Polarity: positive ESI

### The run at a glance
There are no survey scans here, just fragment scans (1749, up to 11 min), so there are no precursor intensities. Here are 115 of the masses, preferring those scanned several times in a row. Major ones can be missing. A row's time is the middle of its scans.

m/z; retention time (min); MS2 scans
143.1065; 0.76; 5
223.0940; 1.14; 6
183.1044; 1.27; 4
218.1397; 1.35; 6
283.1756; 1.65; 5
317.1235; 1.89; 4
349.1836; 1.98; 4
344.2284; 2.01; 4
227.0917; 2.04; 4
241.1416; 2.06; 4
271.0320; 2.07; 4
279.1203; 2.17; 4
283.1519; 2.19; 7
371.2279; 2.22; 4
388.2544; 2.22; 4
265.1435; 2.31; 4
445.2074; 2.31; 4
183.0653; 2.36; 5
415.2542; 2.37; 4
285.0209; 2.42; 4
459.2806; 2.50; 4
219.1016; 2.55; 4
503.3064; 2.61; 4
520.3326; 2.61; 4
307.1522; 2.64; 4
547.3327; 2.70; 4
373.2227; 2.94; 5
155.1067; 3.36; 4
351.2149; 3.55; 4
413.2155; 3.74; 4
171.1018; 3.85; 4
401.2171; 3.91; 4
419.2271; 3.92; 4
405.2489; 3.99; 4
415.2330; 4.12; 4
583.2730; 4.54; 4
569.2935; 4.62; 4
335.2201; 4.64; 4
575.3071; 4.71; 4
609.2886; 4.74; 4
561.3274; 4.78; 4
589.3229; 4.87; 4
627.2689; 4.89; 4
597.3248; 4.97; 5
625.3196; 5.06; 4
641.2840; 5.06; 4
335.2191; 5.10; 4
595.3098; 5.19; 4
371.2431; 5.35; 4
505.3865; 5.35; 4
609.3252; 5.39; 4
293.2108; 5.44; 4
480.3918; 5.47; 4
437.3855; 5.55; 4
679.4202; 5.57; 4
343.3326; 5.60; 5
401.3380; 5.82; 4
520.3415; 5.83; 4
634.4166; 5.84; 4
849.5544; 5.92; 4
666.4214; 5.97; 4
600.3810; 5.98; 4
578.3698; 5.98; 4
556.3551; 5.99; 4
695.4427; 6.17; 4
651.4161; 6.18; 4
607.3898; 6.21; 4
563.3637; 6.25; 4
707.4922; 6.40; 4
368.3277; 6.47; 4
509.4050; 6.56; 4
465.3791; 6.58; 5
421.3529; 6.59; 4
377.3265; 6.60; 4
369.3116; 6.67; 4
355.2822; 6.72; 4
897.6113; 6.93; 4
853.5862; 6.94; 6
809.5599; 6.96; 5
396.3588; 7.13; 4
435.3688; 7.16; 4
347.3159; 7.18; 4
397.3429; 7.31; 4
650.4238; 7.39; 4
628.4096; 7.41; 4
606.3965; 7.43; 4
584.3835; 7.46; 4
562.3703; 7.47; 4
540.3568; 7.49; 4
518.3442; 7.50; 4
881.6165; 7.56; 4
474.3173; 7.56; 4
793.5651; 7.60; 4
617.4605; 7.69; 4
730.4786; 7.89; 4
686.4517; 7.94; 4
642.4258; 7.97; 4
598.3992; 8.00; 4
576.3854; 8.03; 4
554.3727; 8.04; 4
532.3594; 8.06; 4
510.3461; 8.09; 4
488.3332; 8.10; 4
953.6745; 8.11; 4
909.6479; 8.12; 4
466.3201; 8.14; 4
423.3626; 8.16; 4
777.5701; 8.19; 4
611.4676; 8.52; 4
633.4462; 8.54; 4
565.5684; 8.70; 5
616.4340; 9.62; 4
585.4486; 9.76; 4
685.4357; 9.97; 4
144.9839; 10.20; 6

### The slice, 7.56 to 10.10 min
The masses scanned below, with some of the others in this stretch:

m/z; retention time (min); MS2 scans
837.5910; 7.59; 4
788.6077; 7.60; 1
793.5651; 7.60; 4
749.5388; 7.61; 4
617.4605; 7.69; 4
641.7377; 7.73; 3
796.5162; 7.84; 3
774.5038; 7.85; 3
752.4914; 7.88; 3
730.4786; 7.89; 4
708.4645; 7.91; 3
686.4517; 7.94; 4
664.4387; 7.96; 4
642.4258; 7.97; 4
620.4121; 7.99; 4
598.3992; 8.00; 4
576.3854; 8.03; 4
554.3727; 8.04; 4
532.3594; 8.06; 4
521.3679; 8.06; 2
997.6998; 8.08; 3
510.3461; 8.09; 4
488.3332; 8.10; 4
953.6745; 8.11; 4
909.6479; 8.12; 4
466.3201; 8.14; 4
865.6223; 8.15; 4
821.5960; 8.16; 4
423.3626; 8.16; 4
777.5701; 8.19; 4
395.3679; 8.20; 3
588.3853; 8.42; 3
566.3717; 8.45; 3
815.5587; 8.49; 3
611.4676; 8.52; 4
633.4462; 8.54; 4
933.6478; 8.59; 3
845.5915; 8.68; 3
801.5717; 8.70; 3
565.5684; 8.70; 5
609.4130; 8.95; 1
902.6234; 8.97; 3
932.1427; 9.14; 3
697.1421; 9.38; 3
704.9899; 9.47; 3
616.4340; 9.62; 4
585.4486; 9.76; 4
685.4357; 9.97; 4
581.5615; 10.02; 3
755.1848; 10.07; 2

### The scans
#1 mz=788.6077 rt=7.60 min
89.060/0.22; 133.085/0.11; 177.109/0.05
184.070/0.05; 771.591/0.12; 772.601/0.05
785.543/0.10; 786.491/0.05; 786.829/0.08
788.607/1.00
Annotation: Ion C40H86NO13+, likely [M+NH4]+ of C40H82O13; structure open.

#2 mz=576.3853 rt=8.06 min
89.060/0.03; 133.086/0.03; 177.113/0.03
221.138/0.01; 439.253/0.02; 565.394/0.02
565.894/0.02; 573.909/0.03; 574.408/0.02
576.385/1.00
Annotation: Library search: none. No confident formula. By mass alone: 89.060 C4H9O2+.

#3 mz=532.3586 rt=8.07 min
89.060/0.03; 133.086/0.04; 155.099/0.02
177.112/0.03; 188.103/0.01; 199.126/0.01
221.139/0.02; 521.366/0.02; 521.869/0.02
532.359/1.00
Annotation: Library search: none. No confident formula. By mass alone: 89.060 C4H9O2+.

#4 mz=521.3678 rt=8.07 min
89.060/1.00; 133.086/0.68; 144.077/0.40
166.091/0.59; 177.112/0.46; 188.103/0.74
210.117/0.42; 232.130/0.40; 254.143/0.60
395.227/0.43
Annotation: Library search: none. No confident formula. By mass alone: 89.060 C4H9O2+.

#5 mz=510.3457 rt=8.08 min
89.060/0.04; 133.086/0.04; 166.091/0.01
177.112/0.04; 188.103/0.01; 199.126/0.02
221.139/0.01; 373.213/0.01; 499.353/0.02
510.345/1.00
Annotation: Best ion formula, uncertain: C25H54NO5P2+. A better scan would help confirm this.

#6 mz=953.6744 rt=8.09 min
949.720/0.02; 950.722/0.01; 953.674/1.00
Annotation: Best ion formula, uncertain: C48H98NaO16+. Another ion of the same compound would help confirm this.

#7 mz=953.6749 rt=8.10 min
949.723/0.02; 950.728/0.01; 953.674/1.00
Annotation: Best ion formula, uncertain: C48H98NaO16+. Another ion of the same compound would help confirm this.

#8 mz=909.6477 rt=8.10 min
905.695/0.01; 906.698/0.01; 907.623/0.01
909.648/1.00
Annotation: Best ion formula, uncertain: C46H94NaO15+. Another ion of the same compound would help confirm this.

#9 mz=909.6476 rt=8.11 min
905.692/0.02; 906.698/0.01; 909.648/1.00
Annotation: Best ion formula, uncertain: C46H94NaO15+. Another ion of the same compound would help confirm this.

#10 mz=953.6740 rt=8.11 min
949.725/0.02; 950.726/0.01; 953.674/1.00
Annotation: Best ion formula, uncertain: C48H98NaO16+. Another ion of the same compound would help confirm this.

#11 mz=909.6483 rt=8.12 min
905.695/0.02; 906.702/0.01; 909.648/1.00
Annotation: Best ion formula, uncertain: C46H94NaO15+. Another ion of the same compound would help confirm this.

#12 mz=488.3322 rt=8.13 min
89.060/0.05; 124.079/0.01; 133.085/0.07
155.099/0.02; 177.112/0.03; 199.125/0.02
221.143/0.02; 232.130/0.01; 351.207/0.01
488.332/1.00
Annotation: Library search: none. No confident formula. By mass alone: 89.060 C4H9O2+.

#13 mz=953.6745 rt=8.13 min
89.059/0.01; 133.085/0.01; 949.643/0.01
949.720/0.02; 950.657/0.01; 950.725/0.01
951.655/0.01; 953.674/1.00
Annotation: Best ion formula, uncertain: C48H98NaO16+. Another ion of the same compound would help confirm this.

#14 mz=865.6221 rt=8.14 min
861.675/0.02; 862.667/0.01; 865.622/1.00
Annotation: Best ion formula, uncertain: C44H90NaO14+. Another ion of the same compound would help confirm this.

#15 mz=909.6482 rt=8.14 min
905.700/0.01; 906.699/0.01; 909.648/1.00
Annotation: Best ion formula, uncertain: C46H94NaO15+. Another ion of the same compound would help confirm this.

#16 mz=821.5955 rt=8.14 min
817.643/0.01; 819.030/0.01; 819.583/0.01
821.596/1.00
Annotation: Best ion formula, uncertain: C42H86NaO13+. Another ion of the same compound would help confirm this.

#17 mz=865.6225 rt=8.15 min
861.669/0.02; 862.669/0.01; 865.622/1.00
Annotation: Best ion formula, uncertain: C44H90NaO14+. Another ion of the same compound would help confirm this.

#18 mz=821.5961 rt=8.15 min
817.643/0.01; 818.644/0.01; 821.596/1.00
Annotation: Best ion formula, uncertain: C42H86NaO13+. Another ion of the same compound would help confirm this.

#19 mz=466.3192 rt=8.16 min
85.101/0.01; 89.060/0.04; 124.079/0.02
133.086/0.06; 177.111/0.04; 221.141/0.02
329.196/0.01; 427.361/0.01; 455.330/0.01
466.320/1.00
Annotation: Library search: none. No confident formula. By mass alone: 89.060 C4H9O2+, 85.101 C6H13+.

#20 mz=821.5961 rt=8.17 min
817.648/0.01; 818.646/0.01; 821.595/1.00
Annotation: Best ion formula, uncertain: C42H86NaO13+. Another ion of the same compound would help confirm this.

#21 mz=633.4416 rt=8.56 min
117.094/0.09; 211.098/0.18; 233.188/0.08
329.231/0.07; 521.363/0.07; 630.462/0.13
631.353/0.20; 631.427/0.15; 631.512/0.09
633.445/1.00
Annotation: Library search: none. No confident formula.

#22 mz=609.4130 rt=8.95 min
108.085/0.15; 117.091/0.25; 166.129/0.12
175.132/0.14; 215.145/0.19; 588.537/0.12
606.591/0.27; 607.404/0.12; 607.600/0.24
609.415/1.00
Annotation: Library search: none. No confident formula. By mass alone: 117.091 C6H13O2+.

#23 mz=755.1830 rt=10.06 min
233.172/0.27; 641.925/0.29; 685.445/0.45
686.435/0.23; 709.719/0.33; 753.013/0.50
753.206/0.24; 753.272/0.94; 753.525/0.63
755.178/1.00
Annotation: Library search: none. No confident formula.

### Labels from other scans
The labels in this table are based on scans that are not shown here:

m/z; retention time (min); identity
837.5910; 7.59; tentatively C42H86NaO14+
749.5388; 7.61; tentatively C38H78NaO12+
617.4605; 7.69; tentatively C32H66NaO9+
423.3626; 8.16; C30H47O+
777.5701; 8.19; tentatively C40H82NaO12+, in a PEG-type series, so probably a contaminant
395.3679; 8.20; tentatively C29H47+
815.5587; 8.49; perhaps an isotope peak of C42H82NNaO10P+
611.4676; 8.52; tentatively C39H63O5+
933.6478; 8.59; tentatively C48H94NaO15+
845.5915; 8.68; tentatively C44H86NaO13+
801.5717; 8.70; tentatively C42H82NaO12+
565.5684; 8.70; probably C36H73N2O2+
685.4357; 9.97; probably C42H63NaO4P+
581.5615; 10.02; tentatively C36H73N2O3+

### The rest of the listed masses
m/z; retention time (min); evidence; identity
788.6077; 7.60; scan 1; probably C40H82O13 [M+NH4]+
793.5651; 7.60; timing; probably [M+Na]+ of the molecule that gives 788.6077 (C40H82O13)
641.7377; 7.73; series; likely a PEG-type polymer or detergent, one of a series with steps of C2H4O
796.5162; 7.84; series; likely a PEG-type polymer or detergent, one of a series with steps of C2H4O
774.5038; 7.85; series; likely a PEG-type polymer or detergent, one of a series with steps of C2H4O
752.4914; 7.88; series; likely a PEG-type polymer or detergent, one of a series with steps of C2H4O
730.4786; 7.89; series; likely a PEG-type polymer or detergent, one of a series with steps of C2H4O
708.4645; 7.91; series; likely a PEG-type polymer or detergent, one of a series with steps of C2H4O
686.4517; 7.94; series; likely a PEG-type polymer or detergent, one of a series with steps of C2H4O
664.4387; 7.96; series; likely a PEG-type polymer or detergent, one of a series with steps of C2H4O
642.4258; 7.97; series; likely a PEG-type polymer or detergent, one of a series with steps of C2H4O
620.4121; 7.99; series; likely a PEG-type polymer or detergent, one of a series with steps of C2H4O
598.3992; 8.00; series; likely a PEG-type polymer or detergent, one of a series with steps of C2H4O
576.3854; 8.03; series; likely a PEG-type polymer or detergent, one of a series with steps of C2H4O
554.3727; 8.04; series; likely a PEG-type polymer or detergent, one of a series with steps of C2H4O
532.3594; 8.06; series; likely a PEG-type polymer or detergent, one of a series with steps of C2H4O
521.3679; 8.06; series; likely a PEG-type polymer or detergent, one of a series with steps of C2H4O
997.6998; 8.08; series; likely a PEG-type polymer or detergent, one of a series with steps of C2H4O
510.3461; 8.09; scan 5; tentatively C25H54NO5P2+, in a PEG-type series, so probably a contaminant
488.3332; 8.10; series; likely a PEG-type polymer or detergent, one of a series with steps of C2H4O
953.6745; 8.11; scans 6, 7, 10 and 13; tentatively C48H98NaO16+, in a PEG-type series, so probably a contaminant
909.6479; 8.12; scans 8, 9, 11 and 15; tentatively C46H94NaO15+, in a PEG-type series, so probably a contaminant
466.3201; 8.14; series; likely a PEG-type polymer or detergent, one of a series with steps of C2H4O
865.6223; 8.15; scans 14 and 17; tentatively C44H90NaO14+, in a PEG-type series, so probably a contaminant
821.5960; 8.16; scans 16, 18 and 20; tentatively C42H86NaO13+, in a PEG-type series, so probably a contaminant
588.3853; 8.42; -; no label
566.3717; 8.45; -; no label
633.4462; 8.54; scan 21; no label
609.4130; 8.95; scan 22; no label
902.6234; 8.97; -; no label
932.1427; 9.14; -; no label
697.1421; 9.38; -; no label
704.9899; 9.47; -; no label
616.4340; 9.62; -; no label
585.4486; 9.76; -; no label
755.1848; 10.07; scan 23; no label

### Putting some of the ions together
- At 7.60 min, 2 masses probably come from one molecule, C40H82O13: 788.6077 [M+NH4]+ and 793.5651 [M+Na]+.